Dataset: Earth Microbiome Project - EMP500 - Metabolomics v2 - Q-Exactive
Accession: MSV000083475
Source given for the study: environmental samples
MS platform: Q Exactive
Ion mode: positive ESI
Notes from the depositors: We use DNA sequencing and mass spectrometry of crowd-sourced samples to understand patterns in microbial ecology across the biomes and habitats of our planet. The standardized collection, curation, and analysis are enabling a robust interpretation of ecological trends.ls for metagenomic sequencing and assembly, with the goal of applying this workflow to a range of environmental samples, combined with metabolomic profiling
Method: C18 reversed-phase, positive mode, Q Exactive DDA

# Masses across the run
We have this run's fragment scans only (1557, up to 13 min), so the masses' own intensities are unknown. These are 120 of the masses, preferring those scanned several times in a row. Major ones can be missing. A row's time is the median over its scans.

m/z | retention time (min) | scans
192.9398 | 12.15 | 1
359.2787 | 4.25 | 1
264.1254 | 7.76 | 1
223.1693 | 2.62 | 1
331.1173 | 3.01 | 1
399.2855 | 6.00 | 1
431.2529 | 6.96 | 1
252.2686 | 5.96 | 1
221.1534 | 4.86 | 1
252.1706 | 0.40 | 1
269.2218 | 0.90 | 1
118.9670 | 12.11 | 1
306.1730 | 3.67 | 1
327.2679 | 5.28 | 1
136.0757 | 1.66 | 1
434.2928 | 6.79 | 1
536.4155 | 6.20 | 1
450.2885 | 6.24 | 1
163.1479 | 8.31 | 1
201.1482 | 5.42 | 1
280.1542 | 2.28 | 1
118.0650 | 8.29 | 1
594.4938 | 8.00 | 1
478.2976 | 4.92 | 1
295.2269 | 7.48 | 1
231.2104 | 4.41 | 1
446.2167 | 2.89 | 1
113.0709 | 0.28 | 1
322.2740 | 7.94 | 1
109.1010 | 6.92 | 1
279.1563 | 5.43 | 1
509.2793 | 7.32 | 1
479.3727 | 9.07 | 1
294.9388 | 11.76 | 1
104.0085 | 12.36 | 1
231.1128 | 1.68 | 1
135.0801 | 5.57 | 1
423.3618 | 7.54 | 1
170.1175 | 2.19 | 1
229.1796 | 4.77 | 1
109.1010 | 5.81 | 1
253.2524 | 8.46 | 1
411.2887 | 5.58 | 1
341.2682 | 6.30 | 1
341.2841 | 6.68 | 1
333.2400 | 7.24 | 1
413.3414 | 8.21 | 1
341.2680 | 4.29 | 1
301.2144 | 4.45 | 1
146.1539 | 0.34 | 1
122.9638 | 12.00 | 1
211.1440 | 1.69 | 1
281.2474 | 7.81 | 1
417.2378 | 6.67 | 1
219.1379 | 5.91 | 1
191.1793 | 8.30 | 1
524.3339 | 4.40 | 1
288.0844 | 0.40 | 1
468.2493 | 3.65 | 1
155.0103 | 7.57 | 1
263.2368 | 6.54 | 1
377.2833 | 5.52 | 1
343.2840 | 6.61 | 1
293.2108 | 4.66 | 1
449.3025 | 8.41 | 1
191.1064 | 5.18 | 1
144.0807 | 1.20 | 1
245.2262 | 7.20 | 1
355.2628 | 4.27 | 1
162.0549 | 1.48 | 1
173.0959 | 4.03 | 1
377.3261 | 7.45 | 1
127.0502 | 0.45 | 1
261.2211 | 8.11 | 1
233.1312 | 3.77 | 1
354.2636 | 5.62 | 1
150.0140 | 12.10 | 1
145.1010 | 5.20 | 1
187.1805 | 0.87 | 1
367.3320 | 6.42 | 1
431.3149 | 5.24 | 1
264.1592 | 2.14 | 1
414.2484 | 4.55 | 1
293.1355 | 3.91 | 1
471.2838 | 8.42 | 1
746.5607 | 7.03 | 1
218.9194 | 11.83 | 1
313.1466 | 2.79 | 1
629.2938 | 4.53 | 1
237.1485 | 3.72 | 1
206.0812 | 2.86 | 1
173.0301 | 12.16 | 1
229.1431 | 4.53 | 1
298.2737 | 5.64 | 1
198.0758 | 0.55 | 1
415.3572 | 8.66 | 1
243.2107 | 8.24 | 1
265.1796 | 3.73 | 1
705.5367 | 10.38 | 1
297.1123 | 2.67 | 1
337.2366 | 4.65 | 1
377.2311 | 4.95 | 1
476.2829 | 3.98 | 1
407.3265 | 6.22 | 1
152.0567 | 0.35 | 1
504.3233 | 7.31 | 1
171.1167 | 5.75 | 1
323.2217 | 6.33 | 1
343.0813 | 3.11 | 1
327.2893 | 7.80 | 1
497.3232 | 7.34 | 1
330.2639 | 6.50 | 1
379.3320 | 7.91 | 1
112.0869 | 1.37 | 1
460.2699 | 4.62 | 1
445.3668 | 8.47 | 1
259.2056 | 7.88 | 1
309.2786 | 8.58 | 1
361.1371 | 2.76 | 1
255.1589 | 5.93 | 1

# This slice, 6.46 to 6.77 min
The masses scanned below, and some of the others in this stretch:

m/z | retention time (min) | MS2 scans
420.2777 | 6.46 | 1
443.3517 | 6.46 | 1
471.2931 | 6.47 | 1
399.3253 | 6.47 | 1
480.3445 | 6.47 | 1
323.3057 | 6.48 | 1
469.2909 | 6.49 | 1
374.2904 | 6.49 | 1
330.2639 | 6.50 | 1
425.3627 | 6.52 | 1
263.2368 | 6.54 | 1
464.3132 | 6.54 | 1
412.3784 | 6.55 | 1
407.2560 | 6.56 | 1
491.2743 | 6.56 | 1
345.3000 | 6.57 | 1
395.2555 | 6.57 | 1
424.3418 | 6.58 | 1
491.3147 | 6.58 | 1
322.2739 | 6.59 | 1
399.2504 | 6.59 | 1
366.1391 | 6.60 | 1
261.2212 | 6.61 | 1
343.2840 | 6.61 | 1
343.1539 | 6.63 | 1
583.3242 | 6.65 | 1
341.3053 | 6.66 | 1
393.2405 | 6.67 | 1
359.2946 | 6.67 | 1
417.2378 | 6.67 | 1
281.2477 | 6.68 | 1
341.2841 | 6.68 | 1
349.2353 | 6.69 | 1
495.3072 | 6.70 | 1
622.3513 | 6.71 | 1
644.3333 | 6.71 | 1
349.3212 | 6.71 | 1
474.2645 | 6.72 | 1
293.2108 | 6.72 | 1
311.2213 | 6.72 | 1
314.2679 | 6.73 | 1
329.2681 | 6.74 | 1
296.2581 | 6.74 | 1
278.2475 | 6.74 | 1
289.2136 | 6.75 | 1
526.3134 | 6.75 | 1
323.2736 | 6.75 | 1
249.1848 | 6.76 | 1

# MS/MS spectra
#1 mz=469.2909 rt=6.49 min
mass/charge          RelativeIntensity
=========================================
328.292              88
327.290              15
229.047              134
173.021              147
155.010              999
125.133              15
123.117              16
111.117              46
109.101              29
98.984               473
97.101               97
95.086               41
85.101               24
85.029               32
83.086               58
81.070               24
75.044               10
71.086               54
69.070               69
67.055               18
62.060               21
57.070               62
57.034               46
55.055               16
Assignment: [M+H]+ of LPG O-16:1, C22H45O8P. Confidence 0.93.
Annotated peaks: 57.034: C3H5O+; 57.070: C4H9+; 69.070: C5H9+; 71.086: C5H11+; 83.086: C6H11+; 95.086: C7H11+; 97.101: C7H13+; 98.984: H4O4P+; 111.117: C8H15+; 155.010: C3H8O5P+; 173.021: C3H10O6P+; 229.047: C6H14O7P+

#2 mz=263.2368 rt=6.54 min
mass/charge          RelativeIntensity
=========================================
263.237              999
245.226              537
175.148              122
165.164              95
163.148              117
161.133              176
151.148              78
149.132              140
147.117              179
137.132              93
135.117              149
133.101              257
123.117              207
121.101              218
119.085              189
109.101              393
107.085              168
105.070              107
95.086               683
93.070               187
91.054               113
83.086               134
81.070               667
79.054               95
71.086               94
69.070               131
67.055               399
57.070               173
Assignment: Composition C18H31O+; not identified further. Confidence 1.00. Likely class: Fatty Acyls.
Annotated peaks: 57.070: C4H9+; 67.055: C5H7+ (C13H24O lost); 69.070: C5H9+ (C13H22O lost); 71.086: C5H11+ (C13H20O lost); 79.054: C6H7+ (C12H24O lost); 81.070: C6H9+ (C12H22O lost); 83.086: C6H11+ (C12H20O lost); 91.054: C7H7+ (C11H24O lost); 93.070: C7H9+ (C11H22O lost); 95.086: C7H11+ (C11H20O lost); 105.070: C8H9+ (C10H22O lost); 107.085: C8H11+ (C10H20O lost); 109.101: C8H13+ (C10H18O lost); 119.085: C9H11+ (C9H20O lost); 123.117: C9H15+ (C9H16O lost); 133.101: C10H13+ (C8H18O lost); 135.117: C10H15+ (C8H16O lost); 137.132: C10H17+ (C8H14O lost); 147.117: C11H15+ (C7H16O lost); 149.132: C11H17+ (C7H14O lost); 151.148: C11H19+ (C7H12O lost); 161.133: C12H17+ (C6H14O lost); 163.148: C12H19+ (C6H12O lost); 165.164: C12H21+ (C6H10O lost); 175.148: C13H19+ (C5H12O lost); 245.226: C18H29+ (H2O lost); 263.237: C18H31O+ precursor

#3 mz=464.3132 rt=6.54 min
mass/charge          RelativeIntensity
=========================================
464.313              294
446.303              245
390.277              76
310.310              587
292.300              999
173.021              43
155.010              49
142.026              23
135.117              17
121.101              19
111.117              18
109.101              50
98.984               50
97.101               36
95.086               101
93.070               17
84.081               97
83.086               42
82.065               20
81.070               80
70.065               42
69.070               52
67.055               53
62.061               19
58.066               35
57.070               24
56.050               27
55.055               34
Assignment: C23H47NO6P+; most likely C23H46NO6P as [M+H]+. No structure assigned. Confidence 0.97. Likely class: Glycerophospholipids.
Ranked candidates for C23H46NO6P [M+H]+: CCCCCC=CCC=CCCCCCCCCNCCOP(=O)(O)OCC(O)CO (in silico), p=0.13; something else, p=0.87
Annotated peaks: 67.055: C5H7+; 69.070: C5H9+; 70.065: C4H8N+; 81.070: C6H9+; 83.086: C6H11+; 84.081: C5H10N+; 95.086: C7H11+; 98.984: H4O4P+; 109.101: C8H13+; 155.010: C3H8O5P+; 173.021: C3H10O6P+; 292.300: C20H38N+ (C3H9O6P lost); 310.310: C20H40NO+ (C3H7O5P lost); 390.277: C20H41NO4P+ (C3H6O2 lost); 446.303: C23H45NO5P+ (H2O lost); 464.313: C23H47NO6P+ precursor

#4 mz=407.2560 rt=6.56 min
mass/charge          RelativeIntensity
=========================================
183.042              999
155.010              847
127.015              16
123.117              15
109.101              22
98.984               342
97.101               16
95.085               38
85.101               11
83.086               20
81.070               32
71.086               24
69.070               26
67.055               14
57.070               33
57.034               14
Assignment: Best ion formula, uncertain: C20H40O6P+. This scan alone may not settle the call. Confidence 0.79.
Annotated peaks: 98.984: H4O4P+; 155.010: C3H8O5P+; 183.042: C5H12O5P+

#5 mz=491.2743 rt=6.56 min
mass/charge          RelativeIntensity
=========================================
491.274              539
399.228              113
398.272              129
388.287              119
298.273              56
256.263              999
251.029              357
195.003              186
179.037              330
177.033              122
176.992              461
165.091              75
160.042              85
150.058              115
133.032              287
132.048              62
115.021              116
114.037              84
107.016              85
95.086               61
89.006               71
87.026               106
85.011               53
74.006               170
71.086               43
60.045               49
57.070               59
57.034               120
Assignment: Appears at about the same time as scan 1, and together they fit one molecule, C22H45O8P, as [M+H]+ there and [M+Na]+ here. So this ion is probably C22H45NaO8P+.

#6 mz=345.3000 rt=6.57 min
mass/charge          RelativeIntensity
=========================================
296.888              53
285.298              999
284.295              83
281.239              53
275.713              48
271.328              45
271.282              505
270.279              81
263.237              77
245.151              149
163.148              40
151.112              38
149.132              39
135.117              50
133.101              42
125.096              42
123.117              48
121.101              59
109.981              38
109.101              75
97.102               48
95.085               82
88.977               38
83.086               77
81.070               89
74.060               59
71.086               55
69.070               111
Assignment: Best ion formula, uncertain: C20H41O4+.

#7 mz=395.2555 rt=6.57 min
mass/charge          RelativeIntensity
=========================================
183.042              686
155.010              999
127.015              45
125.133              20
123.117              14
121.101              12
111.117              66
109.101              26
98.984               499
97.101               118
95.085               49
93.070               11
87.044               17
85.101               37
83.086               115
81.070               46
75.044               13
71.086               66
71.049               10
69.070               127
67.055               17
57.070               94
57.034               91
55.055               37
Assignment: Tentatively the lipid LPA O-16:1 (C19H39O6P, [M+H]+). Confidence 0.57.
Annotated peaks: 57.034: C3H5O+; 57.070: C4H9+; 69.070: C5H9+; 71.086: C5H11+; 81.070: C6H9+; 83.086: C6H11+; 95.085: C7H11+; 97.101: C7H13+; 98.984: H4O4P+; 111.117: C8H15+; 127.015: C2H8O4P+; 155.010: C3H8O5P+; 183.042: C5H12O5P+

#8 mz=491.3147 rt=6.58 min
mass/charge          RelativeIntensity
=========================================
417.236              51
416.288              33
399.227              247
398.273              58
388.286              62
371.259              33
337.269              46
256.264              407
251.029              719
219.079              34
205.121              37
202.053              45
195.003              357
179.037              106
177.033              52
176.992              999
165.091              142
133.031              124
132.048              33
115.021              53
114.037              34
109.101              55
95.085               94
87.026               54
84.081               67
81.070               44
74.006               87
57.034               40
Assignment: Best ion formula, uncertain: C24H47N2O6S+. This scan alone may not settle the call.

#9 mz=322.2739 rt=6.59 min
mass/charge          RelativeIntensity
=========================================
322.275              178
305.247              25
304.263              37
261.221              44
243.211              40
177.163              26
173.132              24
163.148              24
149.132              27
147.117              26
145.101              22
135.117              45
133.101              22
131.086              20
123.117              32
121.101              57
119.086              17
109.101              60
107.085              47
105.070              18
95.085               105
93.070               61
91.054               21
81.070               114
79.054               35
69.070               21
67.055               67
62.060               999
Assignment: Tentatively the lipid NAE 18:3 (C20H35NO2, [M+H]+). Confidence 0.98.
Annotated peaks: 62.060: C2H8NO+; 67.055: C5H7+; 81.070: C6H9+; 93.070: C7H9+; 95.085: C7H11+; 107.085: C8H11+; 109.101: C8H13+; 135.117: C10H15+ (C10H21NO2 lost); 243.211: C18H27+; 261.221: C18H29O+ (C2H7NO lost); 322.275: C20H36NO2+ precursor

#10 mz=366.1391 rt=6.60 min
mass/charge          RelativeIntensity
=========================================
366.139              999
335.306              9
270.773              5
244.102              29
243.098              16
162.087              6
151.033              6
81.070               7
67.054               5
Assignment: Best ion formula, uncertain: C20H22NaO5+. The selected precursor is its M+1 isotope peak.

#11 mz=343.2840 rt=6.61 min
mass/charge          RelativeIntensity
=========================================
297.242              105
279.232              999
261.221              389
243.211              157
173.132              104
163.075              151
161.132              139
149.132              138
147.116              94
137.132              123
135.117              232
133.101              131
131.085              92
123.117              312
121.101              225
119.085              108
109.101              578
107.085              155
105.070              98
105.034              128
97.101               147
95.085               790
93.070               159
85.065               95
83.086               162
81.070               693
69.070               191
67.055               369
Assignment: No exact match. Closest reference: FA 18:1;O2 ([M+H]+ 315.2530), shifted by +28.0313 (+C2H4). Formula C20H38O4, [M+H]+. Most simply C2H4 more (chain two carbons longer, or two methyls), position undetermined. Treat the relationship as a lead only.
Annotated peaks: 67.055: C5H7+; 69.070: C5H9+; 81.070: C6H9+; 83.086: C6H11+; 85.065: C5H9O+; 93.070: C7H9+; 95.085: C7H11+; 97.101: C7H13+; 105.070: C8H9+; 107.085: C8H11+; 109.101: C8H13+; 119.085: C9H11+; 123.117: C9H15+; 131.085: C10H11+; 133.101: C10H13+; 135.117: C10H15+; 137.132: C10H17+; 147.116: C11H15+; 149.132: C11H17+; 173.132: C13H17+; 261.221: C18H29O+; 279.232: C18H31O2+

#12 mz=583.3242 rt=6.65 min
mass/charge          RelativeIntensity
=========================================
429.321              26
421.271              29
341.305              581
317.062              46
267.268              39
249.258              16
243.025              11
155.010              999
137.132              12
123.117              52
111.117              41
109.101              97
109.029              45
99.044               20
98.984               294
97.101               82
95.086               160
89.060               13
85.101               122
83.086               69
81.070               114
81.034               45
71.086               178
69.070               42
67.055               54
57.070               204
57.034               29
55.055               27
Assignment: Probably LPI 18:0, C27H53O12P, as [M+H-H2O]+. Confidence 0.85.
Annotated peaks: 57.070: C4H9+; 67.055: C5H7+; 69.070: C5H9+; 71.086: C5H11+; 81.034: C5H5O+; 81.070: C6H9+; 83.086: C6H11+; 85.101: C6H13+; 95.086: C7H11+; 97.101: C7H13+; 98.984: H4O4P+; 109.029: C6H5O2+; 109.101: C8H13+; 111.117: C8H15+; 123.117: C9H15+; 155.010: C3H8O5P+; 317.062: C9H18O10P+; 341.305: C21H41O3+

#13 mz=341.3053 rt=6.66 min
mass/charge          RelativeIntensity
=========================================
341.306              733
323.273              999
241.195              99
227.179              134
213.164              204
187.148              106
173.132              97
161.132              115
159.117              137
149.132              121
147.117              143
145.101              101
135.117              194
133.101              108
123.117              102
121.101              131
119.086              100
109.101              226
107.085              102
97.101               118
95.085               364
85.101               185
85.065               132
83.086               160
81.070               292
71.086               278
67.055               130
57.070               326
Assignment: Composition C21H41O3+; not identified further. Confidence 0.91. Likely class: Glycerolipids.
Annotated peaks: 57.070: C4H9+; 67.055: C5H7+; 71.086: C5H11+; 81.070: C6H9+; 83.086: C6H11+; 85.065: C5H9O+; 85.101: C6H13+; 95.085: C7H11+; 97.101: C7H13+; 107.085: C8H11+; 109.101: C8H13+; 119.086: C9H11+; 123.117: C9H15+; 133.101: C10H13+; 135.117: C10H15+; 145.101: C11H13+; 147.117: C11H15+; 149.132: C11H17+; 159.117: C12H15+; 161.132: C12H17+; 173.132: C13H17+; 187.148: C14H19+; 341.306: C21H41O3+ precursor

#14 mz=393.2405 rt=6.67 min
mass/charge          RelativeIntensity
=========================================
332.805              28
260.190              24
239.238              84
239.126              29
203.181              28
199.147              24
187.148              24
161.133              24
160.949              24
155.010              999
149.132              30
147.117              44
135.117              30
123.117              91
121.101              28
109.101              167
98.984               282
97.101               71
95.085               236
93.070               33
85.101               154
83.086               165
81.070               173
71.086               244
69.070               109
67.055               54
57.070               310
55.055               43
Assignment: Composition C19H38O6P+; not identified further. Confidence 1.00. Likely class: Glycerophospholipids.
Annotated peaks: 55.055: C4H7+; 57.070: C4H9+; 67.055: C5H7+; 69.070: C5H9+; 71.086: C5H11+; 81.070: C6H9+; 83.086: C6H11+; 85.101: C6H13+; 95.085: C7H11+; 97.101: C7H13+; 98.984: H4O4P+; 109.101: C8H13+; 123.117: C9H15+; 147.117: C11H15+; 155.010: C3H8O5P+

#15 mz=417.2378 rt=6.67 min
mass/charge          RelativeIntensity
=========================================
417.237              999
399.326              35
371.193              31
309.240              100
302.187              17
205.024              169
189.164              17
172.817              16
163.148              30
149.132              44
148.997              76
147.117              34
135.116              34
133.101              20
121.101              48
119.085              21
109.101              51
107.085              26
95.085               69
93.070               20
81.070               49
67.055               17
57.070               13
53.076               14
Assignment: C19H39NaO6P+; most likely C19H39O6P as [M+Na]+. No structure assigned. This scan alone may not settle the call. Confidence 0.72.
Annotated peaks: 57.070: C4H9+; 67.055: C5H7+; 81.070: C6H9+; 93.070: C7H9+; 95.085: C7H11+; 107.085: C8H11+; 109.101: C8H13+; 119.085: C9H11+; 133.101: C10H13+; 135.116: C10H15+; 147.117: C11H15+; 148.997: C2H7NaO4P+; 149.132: C11H17+; 163.148: C12H19+; 189.164: C14H21+; 205.024: C5H11NaO5P+; 309.240: C17H34NaO3+ (C2H5O3P lost); 417.237: C19H39NaO6P+ precursor

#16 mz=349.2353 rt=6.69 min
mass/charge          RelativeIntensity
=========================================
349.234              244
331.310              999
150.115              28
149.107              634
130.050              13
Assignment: Best ion formula, uncertain: C19H34NaO4+. Another ion of the same compound would help confirm this. Some main peaks are unassigned, so the spectrum may be mixed.

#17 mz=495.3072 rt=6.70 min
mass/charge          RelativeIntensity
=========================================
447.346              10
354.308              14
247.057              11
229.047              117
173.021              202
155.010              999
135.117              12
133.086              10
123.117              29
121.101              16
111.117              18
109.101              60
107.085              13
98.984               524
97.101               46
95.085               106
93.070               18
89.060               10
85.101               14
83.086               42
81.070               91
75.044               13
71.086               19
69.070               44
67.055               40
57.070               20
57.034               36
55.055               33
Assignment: C24H48O8P+; most likely C24H47O8P as [M+H]+. No structure assigned. Confidence 0.99. Likely class: Glycerophospholipids.
Annotated peaks: 67.055: C5H7+; 69.070: C5H9+; 81.070: C6H9+; 83.086: C6H11+; 95.085: C7H11+; 97.101: C7H13+; 98.984: H4O4P+; 109.101: C8H13+; 155.010: C3H8O5P+; 173.021: C3H10O6P+; 229.047: C6H14O7P+

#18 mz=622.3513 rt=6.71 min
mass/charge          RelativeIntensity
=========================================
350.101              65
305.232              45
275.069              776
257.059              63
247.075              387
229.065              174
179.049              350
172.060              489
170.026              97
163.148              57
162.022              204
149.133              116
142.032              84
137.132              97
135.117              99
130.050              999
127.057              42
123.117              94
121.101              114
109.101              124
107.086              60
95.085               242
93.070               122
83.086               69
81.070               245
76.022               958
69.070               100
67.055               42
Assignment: C32H52N3O7S+; most likely C32H51N3O7S as [M+H]+. No structure assigned. Confidence 0.77.
Ranked candidates for C32H51N3O7S [M+H]+: CC(=O)NC(CCC(=O)NC(CS)C(=O)NCC(=O)OCC=C(C)CCC=C(C)CCC=C(C)CCC=C(C)C)C(=O)O (in silico), p=0.08; CC(=O)NC(CCC(=O)NC(CSCC=C(C)CCC=C(C)CCC=C(C)CCC=C(C)C)C(=O)NCC(=O)O)C(=O)O (in silico), p=0.03; something else, p=0.89
Annotated peaks: 67.055: C5H7+; 69.070: C5H9+; 76.022: C2H6NS+; 81.070: C6H9+; 83.086: C6H11+; 93.070: C7H9+; 95.085: C7H11+; 107.086: C8H11+; 109.101: C8H13+; 123.117: C9H15+; 127.057: C7H11S+; 130.050: C5H8NO3+; 135.117: C10H15+; 137.132: C10H17+; 142.032: C6H8NOS+; 149.133: C11H17+; 162.022: C5H8NO3S+; 163.148: C12H19+; 170.026: C7H8NO2S+; 172.060: C7H10NO4+; 305.232: C16H33O5+; 350.101: C12H20N3O7S+

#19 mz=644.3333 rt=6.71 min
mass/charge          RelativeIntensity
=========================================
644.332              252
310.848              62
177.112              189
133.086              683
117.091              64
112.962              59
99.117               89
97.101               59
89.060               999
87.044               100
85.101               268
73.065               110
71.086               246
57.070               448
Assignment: Comes out with scan 18, and the two masses fit one molecule, C32H51N3O7S, as [M+H]+ there and [M+Na]+ here. That would make the ion C32H51N3NaO7S+.
Annotated peaks: 57.070: C4H9+; 71.086: C5H11+; 73.065: C4H9O+; 85.101: C6H13+; 87.044: C4H7O2+; 97.101: C7H13+; 99.117: C7H15+; 117.091: C6H13O2+; 644.332: C32H51N3NaO7S+ precursor

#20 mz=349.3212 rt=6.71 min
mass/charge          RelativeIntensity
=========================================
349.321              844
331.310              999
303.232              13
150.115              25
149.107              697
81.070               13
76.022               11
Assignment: C22H41N2O+; most likely C22H40N2O as [M+H]+. No structure assigned. Confidence 0.87.
Annotated peaks: 149.107: C9H13N2+; 331.310: C22H39N2+ (H2O lost); 349.321: C22H41N2O+ precursor

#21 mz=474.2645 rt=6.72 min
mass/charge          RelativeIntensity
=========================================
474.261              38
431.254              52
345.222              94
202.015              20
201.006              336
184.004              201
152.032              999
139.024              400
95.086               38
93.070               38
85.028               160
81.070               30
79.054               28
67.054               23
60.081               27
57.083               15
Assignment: C25H41NNaO4S+; most likely C25H41NO4S as [M+Na]+. No structure assigned. Confidence 0.86. Likely class: Prenol lipids.
Ranked candidates for C25H41NO4S [M+Na]+: CC(=O)NC(CS(=O)CC=C(C)CCC=C(C)CCC=C(C)CCC=C(C)C)C(=O)O, p=0.48; something else, p=0.52
Annotated peaks: 85.028: C4H5O2+; 152.032: C5H7NNaO3+; 345.222: C20H34NaOS+ (C5H7NO3 lost); 474.261: C25H41NNaO4S+ precursor

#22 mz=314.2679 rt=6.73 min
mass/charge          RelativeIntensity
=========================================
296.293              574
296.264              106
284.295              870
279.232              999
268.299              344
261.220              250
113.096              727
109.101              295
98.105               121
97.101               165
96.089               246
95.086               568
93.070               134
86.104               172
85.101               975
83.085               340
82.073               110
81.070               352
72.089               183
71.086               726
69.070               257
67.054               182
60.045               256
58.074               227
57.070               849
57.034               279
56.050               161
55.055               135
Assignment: Mass differences fit H2O + NH3 to 279.232. Low-mass fragments fit 113.096 C7H13O+, 109.101 C8H13+, 97.101 C7H13+, 95.086 C7H11+, 93.070 C7H9+, 85.101 C6H13+, 83.085 C6H11+, 81.070 C6H9+, 71.086 C5H11+, 69.070 C5H9+, 67.054 C5H7+, 60.045 C2H6NO+, 57.070 C4H9+, 57.034 C3H5O+, 56.050 C3H6N+, 55.055 C4H7+.

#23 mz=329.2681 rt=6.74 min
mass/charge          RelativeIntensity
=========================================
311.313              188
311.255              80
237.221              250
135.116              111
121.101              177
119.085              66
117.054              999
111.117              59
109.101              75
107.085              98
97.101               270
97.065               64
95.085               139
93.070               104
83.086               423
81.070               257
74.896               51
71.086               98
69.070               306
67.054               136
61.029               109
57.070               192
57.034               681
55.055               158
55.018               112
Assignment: C19H37O4+; most likely C19H36O4 as [M+H]+. No structure assigned. Confidence 0.78.
Annotated peaks: 55.018: C3H3O+; 55.055: C4H7+; 57.034: C3H5O+; 57.070: C4H9+; 61.029: C2H5O2+; 67.054: C5H7+; 69.070: C5H9+; 71.086: C5H11+; 81.070: C6H9+; 83.086: C6H11+; 93.070: C7H9+; 95.085: C7H11+; 97.065: C6H9O+; 97.101: C7H13+; 107.085: C8H11+; 109.101: C8H13+; 111.117: C8H15+; 117.054: C5H9O3+; 119.085: C9H11+; 135.116: C10H15+; 237.221: C16H29O+ (C3H8O3 lost)

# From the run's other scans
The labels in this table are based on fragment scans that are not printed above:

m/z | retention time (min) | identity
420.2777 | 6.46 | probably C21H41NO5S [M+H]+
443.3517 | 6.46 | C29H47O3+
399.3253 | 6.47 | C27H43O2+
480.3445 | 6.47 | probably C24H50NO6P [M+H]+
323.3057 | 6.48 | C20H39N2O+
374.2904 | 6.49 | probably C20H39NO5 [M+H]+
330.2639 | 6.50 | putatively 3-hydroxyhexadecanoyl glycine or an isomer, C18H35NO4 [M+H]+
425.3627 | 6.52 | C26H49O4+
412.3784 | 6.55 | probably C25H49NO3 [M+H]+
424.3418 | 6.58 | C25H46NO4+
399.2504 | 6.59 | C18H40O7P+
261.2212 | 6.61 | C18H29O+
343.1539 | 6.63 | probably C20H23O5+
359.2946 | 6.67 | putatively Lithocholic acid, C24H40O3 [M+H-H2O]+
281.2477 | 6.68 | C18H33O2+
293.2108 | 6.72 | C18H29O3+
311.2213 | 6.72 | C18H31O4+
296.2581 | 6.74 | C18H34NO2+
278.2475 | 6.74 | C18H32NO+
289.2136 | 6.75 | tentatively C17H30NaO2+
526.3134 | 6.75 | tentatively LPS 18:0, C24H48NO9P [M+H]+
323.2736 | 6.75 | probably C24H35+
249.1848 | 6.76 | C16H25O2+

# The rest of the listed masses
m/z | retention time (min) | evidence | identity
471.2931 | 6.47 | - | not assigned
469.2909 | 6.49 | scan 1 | LPG O-16:1, C22H45O8P [M+H]+
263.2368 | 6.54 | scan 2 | C18H31O+
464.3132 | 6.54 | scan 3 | probably C23H46NO6P [M+H]+
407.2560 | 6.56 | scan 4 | tentatively C20H40O6P+
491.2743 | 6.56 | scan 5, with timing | probably [M+Na]+ of the molecule that gives 469.2909 (LPG O-16:1)
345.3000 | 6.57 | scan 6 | tentatively C20H41O4+
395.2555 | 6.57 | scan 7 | tentatively LPA O-16:1, C19H39O6P [M+H]+
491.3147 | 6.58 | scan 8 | tentatively C24H47N2O6S+
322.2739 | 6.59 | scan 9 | tentatively NAE 18:3, C20H35NO2 [M+H]+
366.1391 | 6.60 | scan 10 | perhaps an isotope peak of C20H22NaO5+
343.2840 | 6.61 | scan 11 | probably C20H38O4 [M+H]+
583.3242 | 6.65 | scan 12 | likely LPI 18:0, C27H53O12P [M+H-H2O]+
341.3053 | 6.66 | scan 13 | C21H41O3+
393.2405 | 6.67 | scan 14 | C19H38O6P+
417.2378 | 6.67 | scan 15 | probably C19H39O6P [M+Na]+
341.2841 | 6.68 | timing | probably [M+H-2H2O]+ of the molecule that gives 359.2946 (putatively Lithocholic acid)
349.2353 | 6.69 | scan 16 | tentatively C19H34NaO4+ (the spectrum may be mixed)
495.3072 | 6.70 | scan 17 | probably C24H47O8P [M+H]+
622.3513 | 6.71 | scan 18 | probably C32H51N3O7S [M+H]+
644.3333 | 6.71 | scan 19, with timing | probably [M+Na]+ of the molecule that gives 622.3513 (C32H51N3O7S)
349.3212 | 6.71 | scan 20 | probably C22H40N2O [M+H]+
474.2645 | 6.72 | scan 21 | probably C25H41NO4S [M+Na]+
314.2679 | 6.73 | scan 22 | not assigned
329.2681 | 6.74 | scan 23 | probably C19H36O4 [M+H]+

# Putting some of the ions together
- At 6.49 min, 2 masses probably come from one molecule, LPG O-16:1 (C22H45O8P): 469.2909 [M+H]+ and 491.2743 [M+Na]+.
- At 6.67 min, 2 masses probably come from one molecule, putatively Lithocholic acid (C24H40O3): 359.2946 [M+H-H2O]+ and 341.2841 [M+H-2H2O]+.
- At 6.71 min, 2 masses probably come from one molecule, C32H51N3O7S: 622.3513 [M+H]+ and 644.3333 [M+Na]+.